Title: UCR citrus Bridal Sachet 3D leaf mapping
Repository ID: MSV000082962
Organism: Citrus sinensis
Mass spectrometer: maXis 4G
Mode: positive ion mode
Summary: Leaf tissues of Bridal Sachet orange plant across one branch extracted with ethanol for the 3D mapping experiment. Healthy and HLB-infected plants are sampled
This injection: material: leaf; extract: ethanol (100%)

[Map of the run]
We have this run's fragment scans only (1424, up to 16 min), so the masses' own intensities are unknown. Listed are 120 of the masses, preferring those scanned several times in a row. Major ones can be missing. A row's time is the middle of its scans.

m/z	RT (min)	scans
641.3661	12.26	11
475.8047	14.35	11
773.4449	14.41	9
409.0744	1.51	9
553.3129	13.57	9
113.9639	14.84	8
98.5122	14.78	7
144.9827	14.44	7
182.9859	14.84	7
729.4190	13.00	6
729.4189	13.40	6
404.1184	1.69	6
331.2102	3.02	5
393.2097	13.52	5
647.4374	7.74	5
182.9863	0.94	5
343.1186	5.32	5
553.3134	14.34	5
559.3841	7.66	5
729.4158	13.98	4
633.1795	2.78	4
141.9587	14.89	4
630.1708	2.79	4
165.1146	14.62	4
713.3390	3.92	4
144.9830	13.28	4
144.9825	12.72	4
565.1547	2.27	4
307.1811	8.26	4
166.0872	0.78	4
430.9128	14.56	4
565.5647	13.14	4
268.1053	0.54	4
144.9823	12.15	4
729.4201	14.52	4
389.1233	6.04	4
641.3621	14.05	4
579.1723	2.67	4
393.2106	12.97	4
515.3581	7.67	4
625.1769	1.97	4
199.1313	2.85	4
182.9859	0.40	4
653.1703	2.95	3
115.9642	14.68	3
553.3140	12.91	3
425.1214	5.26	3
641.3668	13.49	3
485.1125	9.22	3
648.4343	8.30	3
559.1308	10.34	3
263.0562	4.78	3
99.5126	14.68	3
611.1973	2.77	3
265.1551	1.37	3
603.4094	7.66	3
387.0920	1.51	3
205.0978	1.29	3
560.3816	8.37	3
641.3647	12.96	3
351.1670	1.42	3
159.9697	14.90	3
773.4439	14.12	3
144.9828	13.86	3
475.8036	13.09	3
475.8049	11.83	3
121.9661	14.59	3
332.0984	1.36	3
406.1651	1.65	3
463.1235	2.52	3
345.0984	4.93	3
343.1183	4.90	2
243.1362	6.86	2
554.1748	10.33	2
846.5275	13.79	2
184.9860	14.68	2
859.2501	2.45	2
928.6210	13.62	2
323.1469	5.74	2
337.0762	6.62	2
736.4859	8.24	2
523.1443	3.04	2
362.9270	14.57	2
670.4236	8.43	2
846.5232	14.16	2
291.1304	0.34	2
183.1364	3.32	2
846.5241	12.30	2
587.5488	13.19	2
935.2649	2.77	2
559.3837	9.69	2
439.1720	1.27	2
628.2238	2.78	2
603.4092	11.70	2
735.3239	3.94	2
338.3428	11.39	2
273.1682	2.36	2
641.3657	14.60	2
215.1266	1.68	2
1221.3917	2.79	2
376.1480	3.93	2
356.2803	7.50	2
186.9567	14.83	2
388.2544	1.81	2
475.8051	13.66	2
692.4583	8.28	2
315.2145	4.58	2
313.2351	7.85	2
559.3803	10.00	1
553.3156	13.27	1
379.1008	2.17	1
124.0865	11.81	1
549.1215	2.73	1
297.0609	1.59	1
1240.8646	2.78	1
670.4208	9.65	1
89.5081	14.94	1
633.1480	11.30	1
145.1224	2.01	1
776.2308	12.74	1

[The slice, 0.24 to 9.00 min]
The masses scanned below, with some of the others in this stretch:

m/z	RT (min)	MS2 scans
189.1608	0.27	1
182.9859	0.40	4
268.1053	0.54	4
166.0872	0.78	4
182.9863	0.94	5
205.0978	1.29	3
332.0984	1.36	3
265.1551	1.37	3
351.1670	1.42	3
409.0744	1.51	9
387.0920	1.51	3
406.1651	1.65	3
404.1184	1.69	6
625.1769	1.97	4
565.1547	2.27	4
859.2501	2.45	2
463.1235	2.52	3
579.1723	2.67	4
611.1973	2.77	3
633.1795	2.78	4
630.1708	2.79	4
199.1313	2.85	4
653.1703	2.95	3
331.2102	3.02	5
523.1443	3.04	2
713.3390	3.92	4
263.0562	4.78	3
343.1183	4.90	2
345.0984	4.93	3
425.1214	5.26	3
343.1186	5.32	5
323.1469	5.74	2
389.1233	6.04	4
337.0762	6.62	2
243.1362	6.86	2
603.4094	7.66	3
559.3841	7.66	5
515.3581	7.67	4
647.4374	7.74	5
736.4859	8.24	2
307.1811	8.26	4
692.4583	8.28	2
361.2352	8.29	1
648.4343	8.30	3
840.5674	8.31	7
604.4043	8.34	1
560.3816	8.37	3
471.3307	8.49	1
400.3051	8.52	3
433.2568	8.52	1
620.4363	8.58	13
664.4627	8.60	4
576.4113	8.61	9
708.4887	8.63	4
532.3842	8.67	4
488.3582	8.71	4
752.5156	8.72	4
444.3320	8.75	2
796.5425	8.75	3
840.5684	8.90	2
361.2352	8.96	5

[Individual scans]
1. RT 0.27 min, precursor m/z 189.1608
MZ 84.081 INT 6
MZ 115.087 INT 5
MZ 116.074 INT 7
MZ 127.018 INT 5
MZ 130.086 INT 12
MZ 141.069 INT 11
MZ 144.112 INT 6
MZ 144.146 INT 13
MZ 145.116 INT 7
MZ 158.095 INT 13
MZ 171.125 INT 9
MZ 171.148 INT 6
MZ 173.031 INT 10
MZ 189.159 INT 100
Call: Ion formula C9H21N2O2+; adduct and structure open. A better scan would help confirm this.

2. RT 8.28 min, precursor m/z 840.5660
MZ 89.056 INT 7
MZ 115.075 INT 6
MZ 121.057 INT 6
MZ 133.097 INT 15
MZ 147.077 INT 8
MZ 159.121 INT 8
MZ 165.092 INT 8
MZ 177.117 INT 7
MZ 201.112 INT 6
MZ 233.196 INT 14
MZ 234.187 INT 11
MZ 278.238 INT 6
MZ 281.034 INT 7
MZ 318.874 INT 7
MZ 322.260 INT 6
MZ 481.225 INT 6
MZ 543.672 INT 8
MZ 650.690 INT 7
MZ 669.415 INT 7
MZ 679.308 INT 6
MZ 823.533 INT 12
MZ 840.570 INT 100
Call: Tentative composition C42H82NO15+. A better scan would help confirm this.

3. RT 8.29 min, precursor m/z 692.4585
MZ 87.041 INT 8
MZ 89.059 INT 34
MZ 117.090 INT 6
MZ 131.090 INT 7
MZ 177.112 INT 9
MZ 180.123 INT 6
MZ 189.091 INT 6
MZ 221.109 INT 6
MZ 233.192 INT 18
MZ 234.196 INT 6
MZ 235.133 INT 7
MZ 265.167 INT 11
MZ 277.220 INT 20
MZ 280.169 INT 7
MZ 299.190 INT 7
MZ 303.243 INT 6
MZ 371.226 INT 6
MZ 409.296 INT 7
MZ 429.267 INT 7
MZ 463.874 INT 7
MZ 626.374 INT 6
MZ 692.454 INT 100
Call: Tentative composition C36H67O12+. The selected precursor is its M+1 isotope peak.

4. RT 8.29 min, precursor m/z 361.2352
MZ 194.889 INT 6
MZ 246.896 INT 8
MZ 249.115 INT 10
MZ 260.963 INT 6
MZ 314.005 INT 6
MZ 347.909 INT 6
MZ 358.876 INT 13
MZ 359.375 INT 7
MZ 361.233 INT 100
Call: Tentative composition C22H33O4+. A better scan would help confirm this.

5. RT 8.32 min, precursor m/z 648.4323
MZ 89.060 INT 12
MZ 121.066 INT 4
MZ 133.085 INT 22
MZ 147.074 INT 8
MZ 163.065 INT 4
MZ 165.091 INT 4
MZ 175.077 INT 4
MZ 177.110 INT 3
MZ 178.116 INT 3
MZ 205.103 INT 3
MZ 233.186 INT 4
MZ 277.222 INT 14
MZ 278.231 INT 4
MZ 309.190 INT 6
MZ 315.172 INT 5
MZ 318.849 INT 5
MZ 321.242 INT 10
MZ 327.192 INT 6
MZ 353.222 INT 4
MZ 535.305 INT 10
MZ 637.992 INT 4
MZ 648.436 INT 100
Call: Tentative composition C34H63O11+. The selected precursor is its M+1 isotope peak.

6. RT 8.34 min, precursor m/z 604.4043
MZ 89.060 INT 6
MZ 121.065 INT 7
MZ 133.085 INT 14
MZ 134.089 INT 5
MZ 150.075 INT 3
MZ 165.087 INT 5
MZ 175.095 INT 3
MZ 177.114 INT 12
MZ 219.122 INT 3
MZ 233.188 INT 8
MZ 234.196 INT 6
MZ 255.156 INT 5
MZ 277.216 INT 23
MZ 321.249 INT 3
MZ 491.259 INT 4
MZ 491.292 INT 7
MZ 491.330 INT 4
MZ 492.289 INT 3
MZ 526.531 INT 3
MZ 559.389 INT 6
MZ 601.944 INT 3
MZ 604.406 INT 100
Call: Tentative composition C28H62NO10S+. This spectrum alone may not be enough to confirm it.
Peak assignments:
  604.406 C28H62NO10S+ precursor
  277.216 C18H29O2+
  255.156 C14H23O4+
  233.188 C16H25O+
  219.122 C10H19O5+
  175.095 C8H15O4+
  150.075 C5H12NO4+
  133.085 C6H13O3+
  121.065 C8H9O+
  89.060 C4H9O2+

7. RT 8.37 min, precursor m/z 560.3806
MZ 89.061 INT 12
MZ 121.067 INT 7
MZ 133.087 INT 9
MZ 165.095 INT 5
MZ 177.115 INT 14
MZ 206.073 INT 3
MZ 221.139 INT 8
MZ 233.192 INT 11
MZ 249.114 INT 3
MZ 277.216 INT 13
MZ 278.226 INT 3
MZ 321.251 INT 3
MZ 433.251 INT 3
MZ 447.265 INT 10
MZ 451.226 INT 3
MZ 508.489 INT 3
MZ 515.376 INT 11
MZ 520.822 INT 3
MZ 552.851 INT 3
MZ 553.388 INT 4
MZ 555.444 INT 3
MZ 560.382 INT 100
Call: Tentative composition C29H54NO9+. A better scan would help confirm this.

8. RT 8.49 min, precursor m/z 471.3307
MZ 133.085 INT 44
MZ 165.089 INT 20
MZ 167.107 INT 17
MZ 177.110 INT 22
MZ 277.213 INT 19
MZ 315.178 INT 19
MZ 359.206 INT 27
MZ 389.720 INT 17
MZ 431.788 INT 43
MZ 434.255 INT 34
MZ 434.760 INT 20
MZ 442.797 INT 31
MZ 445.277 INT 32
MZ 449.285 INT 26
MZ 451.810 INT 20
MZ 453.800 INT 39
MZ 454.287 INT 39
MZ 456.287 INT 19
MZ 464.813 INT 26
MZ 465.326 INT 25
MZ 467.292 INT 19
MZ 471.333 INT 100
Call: Tentative composition C26H47O7+. A better scan would help confirm this. Much of the strong signal is not assigned to this ion.

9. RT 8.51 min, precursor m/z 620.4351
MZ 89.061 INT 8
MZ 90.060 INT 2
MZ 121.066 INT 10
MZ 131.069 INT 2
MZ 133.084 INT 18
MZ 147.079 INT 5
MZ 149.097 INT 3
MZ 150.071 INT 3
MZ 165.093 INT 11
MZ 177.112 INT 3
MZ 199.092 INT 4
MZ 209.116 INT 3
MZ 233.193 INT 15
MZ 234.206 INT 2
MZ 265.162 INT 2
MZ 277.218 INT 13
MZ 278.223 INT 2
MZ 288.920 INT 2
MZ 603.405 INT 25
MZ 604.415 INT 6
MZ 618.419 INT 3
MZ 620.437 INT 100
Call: Tentatively Igepal CA, CC(C)(C)CC(C)(C)c1ccc(OCCOCCOCCOCCOCCOCCOCCOCCOCCO)cc1 (C32H58O10, [M+NH4]+). Likely class: Benzene and substituted derivatives.
Candidates for C32H58O10 [M+NH4]+, with the chance of each:
  Igepal CA, CC(C)(C)CC(C)(C)c1ccc(OCCOCCOCCOCCOCCOCCOCCOCCOCCO)cc1, p=0.55
  CCCCCCCCc1ccc(OCCOCCOCCOCCOCCOCCOCCOCCOCCO)cc1, p=0.13
  not listed, p=0.32
Peak assignments:
  620.437 C32H62NO10+ precursor
  603.405 C32H59O10+ (NH3 lost)
  265.162 C12H25O6+
  234.206 C12H28NO3+
  209.116 C12H17O3+
  177.112 C8H17O4+
  149.097 C10H13O+
  147.079 C10H11O+
  133.084 C6H13O3+
  131.069 C6H11O3+
  121.066 C8H9O+
  89.061 C4H9O2+

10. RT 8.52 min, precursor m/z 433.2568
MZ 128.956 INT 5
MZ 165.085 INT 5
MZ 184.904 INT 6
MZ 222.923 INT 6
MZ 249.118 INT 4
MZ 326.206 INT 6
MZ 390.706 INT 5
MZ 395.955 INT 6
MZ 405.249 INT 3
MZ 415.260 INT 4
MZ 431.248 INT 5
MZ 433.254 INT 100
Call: Ion formula C23H38NaO6+; adduct and structure open. This ion alone may not settle the call.

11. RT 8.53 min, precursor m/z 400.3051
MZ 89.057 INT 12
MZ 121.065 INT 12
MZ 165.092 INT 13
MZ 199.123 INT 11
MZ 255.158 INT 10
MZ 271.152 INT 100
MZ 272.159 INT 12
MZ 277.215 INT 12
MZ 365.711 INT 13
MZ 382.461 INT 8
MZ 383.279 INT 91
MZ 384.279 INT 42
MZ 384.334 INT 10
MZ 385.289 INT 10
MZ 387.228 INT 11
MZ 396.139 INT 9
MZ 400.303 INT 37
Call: Tentatively Triton X-45(n=4), CC(C)(C)CC(C)(C)c1ccc(OCCOCCOCCOCCO)cc1 (C22H38O5, [M+NH4]+). Likely class: Benzene and substituted derivatives. A better scan would help confirm this.
Candidates for C22H38O5 [M+NH4]+, with the chance of each:
  Triton X-45(n=4), CC(C)(C)CC(C)(C)c1ccc(OCCOCCOCCOCCO)cc1, p=0.52
  not listed, p=0.48
Peak assignments:
  400.303 C22H42NO5+ precursor
  383.279 C22H39O5+ (NH3 lost)
  271.152 C14H23O5+ (C8H19N lost)
  255.158 C14H23O4+ (C8H19NO lost)
  165.092 C10H13O2+
  121.065 C8H9O+

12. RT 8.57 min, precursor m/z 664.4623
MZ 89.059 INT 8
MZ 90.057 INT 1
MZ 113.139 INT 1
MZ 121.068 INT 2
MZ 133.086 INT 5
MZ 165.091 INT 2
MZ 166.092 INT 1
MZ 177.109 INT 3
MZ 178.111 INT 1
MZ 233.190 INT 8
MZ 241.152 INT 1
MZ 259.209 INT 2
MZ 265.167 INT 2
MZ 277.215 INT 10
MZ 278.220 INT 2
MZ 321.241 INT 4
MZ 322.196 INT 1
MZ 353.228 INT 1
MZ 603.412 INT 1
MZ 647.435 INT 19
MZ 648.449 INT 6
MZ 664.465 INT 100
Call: Tentatively Oxtoxynol-10, CC(C)(C)CC(C)(C)c1ccc(OCCOCCOCCOCCOCCOCCOCCOCCOCCOCCO)cc1 (C34H62O11, [M+NH4]+). Likely class: Benzene and substituted derivatives.
Candidates for C34H62O11 [M+NH4]+, with the chance of each:
  Oxtoxynol-10, CC(C)(C)CC(C)(C)c1ccc(OCCOCCOCCOCCOCCOCCOCCOCCOCCOCCO)cc1, p=0.57
  CCCCCCCCc1ccc(OCCOCCOCCOCCOCCOCCOCCOCCOCCOCCO)cc1, p=0.10
  CCCCCC(C)(C)c1ccc(OCCOCCOCCOCCOCCOCCOCCOCCOCCOCCO)cc1, p=0.04
  not listed, p=0.29
Peak assignments:
  664.465 C34H66NO11+ precursor
  647.435 C34H63O11+ (NH3 lost)
  603.412 C32H59O10+ (C2H7NO lost)
  321.241 C20H33O3+
  277.215 C18H29O2+
  233.190 C16H25O+
  165.091 C10H13O2+
  133.086 C6H13O3+
  89.059 C4H9O2+

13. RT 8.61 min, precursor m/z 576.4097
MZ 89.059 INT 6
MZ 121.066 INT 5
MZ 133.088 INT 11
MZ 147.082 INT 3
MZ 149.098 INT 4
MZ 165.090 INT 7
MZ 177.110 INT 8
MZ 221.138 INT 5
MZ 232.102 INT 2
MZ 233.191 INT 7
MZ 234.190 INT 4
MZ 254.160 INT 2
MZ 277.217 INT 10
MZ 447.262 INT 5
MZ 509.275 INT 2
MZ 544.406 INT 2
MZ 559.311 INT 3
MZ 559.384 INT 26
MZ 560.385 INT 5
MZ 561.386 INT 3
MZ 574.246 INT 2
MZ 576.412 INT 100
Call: Ion formula C30H58NO9+; adduct and structure open. Likely class: Benzene and substituted derivatives. A better scan would help confirm this.
Peak assignments:
  576.412 C30H58NO9+ precursor
  559.384 C30H55O9+ (NH3 lost)
  277.217 C18H29O2+
  254.160 C10H24NO6+
  233.191 C16H25O+
  221.138 C10H21O5+
  177.110 C8H17O4+
  165.090 C10H13O2+
  89.059 C4H9O2+

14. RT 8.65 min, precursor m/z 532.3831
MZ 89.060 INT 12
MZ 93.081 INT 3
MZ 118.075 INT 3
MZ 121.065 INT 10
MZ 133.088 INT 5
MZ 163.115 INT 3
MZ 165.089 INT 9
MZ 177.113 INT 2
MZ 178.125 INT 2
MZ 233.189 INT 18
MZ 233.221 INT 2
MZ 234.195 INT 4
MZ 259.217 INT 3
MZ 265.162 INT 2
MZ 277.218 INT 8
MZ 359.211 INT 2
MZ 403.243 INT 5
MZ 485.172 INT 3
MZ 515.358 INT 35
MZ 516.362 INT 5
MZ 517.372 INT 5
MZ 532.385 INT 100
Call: Likely CC(C)(C)CC(C)(C)c1ccc(OCCOCCOCCOCCOCCOCCOCCO)cc1 (C28H50O8, [M+NH4]+). Likely class: Benzene and substituted derivatives.
Candidates for C28H50O8 [M+NH4]+, with the chance of each:
  CC(C)(C)CC(C)(C)c1ccc(OCCOCCOCCOCCOCCOCCOCCO)cc1, p=0.71
  CCCCCC(C)(C)c1ccc(OCCOCCOCCOCCOCCOCCOCCO)cc1, p=0.04
  not listed, p=0.25
Peak assignments:
  532.385 C28H54NO8+ precursor
  515.358 C28H51O8+ (NH3 lost)
  277.218 C18H29O2+
  265.162 C12H25O6+
  233.189 C16H25O+
  165.089 C10H13O2+
  121.065 C8H9O+

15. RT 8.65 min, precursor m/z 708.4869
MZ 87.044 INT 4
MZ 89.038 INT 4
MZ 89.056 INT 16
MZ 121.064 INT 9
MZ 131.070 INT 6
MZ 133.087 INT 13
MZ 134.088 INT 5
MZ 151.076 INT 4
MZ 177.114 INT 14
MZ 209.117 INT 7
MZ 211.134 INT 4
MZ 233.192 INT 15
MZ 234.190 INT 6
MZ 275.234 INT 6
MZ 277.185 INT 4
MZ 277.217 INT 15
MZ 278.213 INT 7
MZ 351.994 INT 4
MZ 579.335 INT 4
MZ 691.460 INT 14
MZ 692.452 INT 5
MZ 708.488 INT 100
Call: Ion formula C36H70NO12+; adduct and structure open. A better scan would help confirm this.
Peak assignments:
  708.488 C36H70NO12+ precursor
  692.452 C35H66NO12+ (CH4 lost)
  691.460 C36H67O12+ (NH3 lost)
  579.335 C28H51O12+ (C8H19N lost)
  278.213 C17H28NO2+
  277.217 C18H29O2+
  275.234 C19H31O+
  211.134 C12H19O3+
  209.117 C12H17O3+
  151.076 C9H11O2+
  133.087 C6H13O3+
  131.070 C6H11O3+
  121.064 C8H9O+
  89.038 C7H5+
  87.044 C4H7O2+

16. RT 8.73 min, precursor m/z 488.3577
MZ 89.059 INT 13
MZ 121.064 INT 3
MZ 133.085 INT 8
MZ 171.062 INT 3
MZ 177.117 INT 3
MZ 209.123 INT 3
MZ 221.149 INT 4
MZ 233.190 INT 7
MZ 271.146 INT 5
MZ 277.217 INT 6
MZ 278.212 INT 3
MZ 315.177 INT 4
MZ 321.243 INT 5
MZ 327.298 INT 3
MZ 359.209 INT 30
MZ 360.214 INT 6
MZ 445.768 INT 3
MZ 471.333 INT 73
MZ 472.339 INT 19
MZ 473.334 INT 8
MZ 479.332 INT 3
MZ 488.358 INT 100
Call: Likely CC(C)(C)CC(C)(C)c1ccc(OCCOCCOCCOCCOCCOCCO)cc1 (C26H46O7, [M+NH4]+). Likely class: Benzene and substituted derivatives.
Candidates for C26H46O7 [M+NH4]+, with the chance of each:
  CC(C)(C)CC(C)(C)c1ccc(OCCOCCOCCOCCOCCOCCO)cc1, p=0.76
  not listed, p=0.24
Peak assignments:
  488.358 C26H50NO7+ precursor
  471.333 C26H47O7+ (NH3 lost)
  315.177 C16H27O6+ (C10H23NO lost)
  233.190 C16H25O+
  121.064 C8H9O+

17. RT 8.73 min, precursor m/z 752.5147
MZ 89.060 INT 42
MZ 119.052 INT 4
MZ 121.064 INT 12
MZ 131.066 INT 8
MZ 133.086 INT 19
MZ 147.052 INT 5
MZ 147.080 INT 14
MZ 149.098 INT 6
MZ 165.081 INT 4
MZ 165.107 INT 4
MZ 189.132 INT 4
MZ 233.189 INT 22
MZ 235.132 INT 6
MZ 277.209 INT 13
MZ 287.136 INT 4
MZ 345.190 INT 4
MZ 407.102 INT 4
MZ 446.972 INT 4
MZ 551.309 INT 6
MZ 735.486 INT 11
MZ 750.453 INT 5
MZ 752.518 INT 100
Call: Tentative composition C38H74NO13+.
Candidates for C38H70O13 [M+NH4]+, with the chance of each:
  CCCCCCCCc1ccc(OCCOCCOCCOCCOCCOCCOCCOCCOCCOCCOCCOCCO)cc1, p=0.14
  CC(C)(C)CC(C)(C)c1ccc(OCCOCCOCCOCCOCCOCCOCCOCCOCCOCCOCCOCCO)cc1, p=0.03
  not listed, p=0.83
Peak assignments:
  752.518 C38H74NO13+ precursor
  735.486 C38H71O13+ (NH3 lost)
  551.309 C26H47O12+
  345.190 C17H29O7+
  235.132 C14H19O3+
  233.189 C16H25O+
  147.080 C10H11O+
  133.086 C6H13O3+
  121.064 C8H9O+
  89.060 C4H9O2+

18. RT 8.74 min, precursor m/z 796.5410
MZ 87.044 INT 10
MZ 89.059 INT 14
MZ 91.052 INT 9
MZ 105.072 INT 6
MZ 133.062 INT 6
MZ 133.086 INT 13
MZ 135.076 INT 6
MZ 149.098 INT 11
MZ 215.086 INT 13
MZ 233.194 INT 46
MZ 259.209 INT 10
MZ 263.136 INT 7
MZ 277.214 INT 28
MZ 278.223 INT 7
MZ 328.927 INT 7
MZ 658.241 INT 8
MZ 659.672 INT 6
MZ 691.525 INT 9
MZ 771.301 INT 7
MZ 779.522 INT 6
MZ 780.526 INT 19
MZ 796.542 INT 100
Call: Tentative composition C40H78NO14+. A better scan would help confirm this.

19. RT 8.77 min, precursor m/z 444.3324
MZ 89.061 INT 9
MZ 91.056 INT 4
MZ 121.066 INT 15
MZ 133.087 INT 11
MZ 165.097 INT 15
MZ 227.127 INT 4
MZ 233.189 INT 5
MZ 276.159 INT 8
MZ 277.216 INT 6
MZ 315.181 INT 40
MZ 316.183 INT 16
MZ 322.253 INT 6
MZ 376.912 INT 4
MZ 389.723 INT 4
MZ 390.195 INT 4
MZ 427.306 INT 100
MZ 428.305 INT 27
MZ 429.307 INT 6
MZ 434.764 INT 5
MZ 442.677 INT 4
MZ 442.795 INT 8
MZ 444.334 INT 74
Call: Likely CC(C)(C)CC(C)(C)c1ccc(OCCOCCOCCOCCOCCO)cc1 (C24H42O6, [M+NH4]+). Likely class: Benzene and substituted derivatives. A better scan would help confirm this.
Candidates for C24H42O6 [M+NH4]+, with the chance of each:
  CC(C)(C)CC(C)(C)c1ccc(OCCOCCOCCOCCOCCO)cc1, p=0.72
  not listed, p=0.28
Peak assignments:
  444.334 C24H46NO6+ precursor
  427.306 C24H43O6+ (NH3 lost)
  315.181 C16H27O6+ (C8H19N lost)
  233.189 C16H25O+
  227.127 C12H19O4+

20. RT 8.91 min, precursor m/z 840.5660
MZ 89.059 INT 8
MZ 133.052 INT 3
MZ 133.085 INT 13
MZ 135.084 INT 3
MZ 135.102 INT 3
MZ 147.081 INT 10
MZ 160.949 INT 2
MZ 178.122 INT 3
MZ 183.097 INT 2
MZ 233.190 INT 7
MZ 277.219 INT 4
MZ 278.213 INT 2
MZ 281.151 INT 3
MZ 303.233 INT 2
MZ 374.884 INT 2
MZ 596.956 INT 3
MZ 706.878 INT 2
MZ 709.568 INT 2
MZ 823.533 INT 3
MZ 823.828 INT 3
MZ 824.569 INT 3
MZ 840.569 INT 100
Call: Tentative composition C42H82NO15+. This spectrum alone may not be enough to confirm it.
Peak assignments:
  840.569 C42H82NO15+ precursor
  823.533 C42H79O15+ (NH3 lost)
  303.233 C20H31O2+
  281.151 C19H21O2+
  278.213 C17H28NO2+
  233.190 C16H25O+
  178.122 C11H16NO+
  147.081 C10H11O+
  135.102 C6H15O3+
  133.085 C6H13O3+
  89.059 C4H9O2+

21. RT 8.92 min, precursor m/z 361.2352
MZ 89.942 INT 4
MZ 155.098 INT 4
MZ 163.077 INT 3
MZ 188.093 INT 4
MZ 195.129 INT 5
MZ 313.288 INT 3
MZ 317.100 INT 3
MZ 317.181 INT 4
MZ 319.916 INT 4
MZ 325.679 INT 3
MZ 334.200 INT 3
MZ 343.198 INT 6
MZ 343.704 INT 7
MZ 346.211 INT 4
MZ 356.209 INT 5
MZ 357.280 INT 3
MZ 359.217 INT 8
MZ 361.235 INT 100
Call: Tentative composition C22H33O4+. A better scan would help confirm this.

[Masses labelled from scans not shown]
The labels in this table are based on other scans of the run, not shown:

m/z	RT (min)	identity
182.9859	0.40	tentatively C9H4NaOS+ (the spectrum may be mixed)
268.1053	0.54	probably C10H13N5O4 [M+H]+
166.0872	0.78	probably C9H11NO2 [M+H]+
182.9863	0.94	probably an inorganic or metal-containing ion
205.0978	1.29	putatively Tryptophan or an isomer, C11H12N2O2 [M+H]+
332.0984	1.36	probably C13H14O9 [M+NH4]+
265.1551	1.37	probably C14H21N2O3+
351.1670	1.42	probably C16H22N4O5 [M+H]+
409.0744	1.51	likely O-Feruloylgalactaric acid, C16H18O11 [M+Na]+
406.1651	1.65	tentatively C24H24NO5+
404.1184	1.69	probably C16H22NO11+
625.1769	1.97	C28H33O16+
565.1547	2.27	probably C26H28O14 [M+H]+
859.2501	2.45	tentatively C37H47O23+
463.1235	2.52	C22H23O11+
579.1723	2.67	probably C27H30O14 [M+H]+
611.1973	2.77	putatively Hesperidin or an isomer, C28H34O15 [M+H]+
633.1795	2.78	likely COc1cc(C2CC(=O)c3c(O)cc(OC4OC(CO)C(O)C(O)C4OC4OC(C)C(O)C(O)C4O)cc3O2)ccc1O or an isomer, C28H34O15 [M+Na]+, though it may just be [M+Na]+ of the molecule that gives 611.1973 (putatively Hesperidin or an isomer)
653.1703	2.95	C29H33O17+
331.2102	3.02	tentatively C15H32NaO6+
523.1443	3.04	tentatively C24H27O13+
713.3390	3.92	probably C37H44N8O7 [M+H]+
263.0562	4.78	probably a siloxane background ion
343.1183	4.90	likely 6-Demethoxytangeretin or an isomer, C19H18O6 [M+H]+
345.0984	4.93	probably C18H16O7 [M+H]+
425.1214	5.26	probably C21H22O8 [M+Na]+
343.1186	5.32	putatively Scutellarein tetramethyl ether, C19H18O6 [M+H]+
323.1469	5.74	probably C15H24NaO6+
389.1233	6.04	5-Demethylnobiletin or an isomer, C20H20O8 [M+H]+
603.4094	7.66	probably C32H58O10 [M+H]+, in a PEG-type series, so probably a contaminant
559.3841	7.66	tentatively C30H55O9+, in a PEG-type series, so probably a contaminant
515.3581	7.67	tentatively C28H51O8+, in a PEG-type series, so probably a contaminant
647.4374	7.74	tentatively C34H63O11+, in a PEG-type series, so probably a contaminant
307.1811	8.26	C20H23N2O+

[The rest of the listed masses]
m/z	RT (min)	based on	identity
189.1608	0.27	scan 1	probably C9H21N2O2+
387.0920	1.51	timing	probably [M+H]+ of the molecule that gives 409.0744 (likely O-Feruloylgalactaric acid)
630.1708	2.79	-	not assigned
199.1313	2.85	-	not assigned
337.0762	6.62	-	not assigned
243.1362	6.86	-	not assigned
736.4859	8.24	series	probably an ethoxylated polymer, one of a series with steps of C2H4O
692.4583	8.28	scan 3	perhaps an isotope peak of C36H67O12+, in a PEG-type series, so probably a contaminant
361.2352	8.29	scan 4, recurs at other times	tentatively C22H33O4+ (perhaps background, or a peak's tail)
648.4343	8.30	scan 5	perhaps an isotope peak of C34H63O11+, in a PEG-type series, so probably a contaminant
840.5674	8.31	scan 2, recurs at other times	tentatively C42H82NO15+ (perhaps background, or a peak's tail)
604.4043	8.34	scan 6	tentatively C28H62NO10S+, in a PEG-type series, so probably a contaminant
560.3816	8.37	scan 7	tentatively C29H54NO9+, in a PEG-type series, so probably a contaminant
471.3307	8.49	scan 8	tentatively C26H47O7+ (the spectrum may be mixed)
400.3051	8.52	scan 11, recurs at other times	tentatively Triton X-45(n=4), C22H38O5 [M+NH4]+, usually a lab contaminant (perhaps background, or a peak's tail)
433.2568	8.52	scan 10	probably C23H38NaO6+
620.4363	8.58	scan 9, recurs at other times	tentatively Igepal CA, C32H58O10 [M+NH4]+, usually a lab contaminant (perhaps background, or a peak's tail)
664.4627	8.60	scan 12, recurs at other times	tentatively Oxtoxynol-10, C34H62O11 [M+NH4]+, usually a lab contaminant (perhaps background, or a peak's tail)
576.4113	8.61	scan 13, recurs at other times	probably C30H58NO9+ (perhaps background, or a peak's tail)
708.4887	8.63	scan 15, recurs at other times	probably C36H70NO12+ (perhaps background, or a peak's tail)
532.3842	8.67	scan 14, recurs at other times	likely CC(C)(C)CC(C)(C)c1ccc(OCCOCCOCCOCCOCCOCCOCCO)cc1, C28H50O8 [M+NH4]+, usually a lab contaminant (perhaps background, or a peak's tail)
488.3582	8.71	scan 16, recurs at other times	likely CC(C)(C)CC(C)(C)c1ccc(OCCOCCOCCOCCOCCOCCO)cc1, C26H46O7 [M+NH4]+, usually a lab contaminant (perhaps background, or a peak's tail)
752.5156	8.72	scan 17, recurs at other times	tentatively C38H74NO13+ (perhaps background, or a peak's tail)
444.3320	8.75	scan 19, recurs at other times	likely CC(C)(C)CC(C)(C)c1ccc(OCCOCCOCCOCCOCCO)cc1, C24H42O6 [M+NH4]+, usually a lab contaminant (perhaps background, or a peak's tail)
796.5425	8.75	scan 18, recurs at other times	tentatively C40H78NO14+ (perhaps background, or a peak's tail)
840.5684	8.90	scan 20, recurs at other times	tentatively C42H82NO15+ (perhaps background, or a peak's tail)
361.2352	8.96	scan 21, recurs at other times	tentatively C22H33O4+ (perhaps background, or a peak's tail)

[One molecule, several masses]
- At 1.51 min, 2 masses probably come from one molecule, likely O-Feruloylgalactaric acid (C16H18O11): 409.0744 [M+Na]+ and 387.0920 [M+H]+.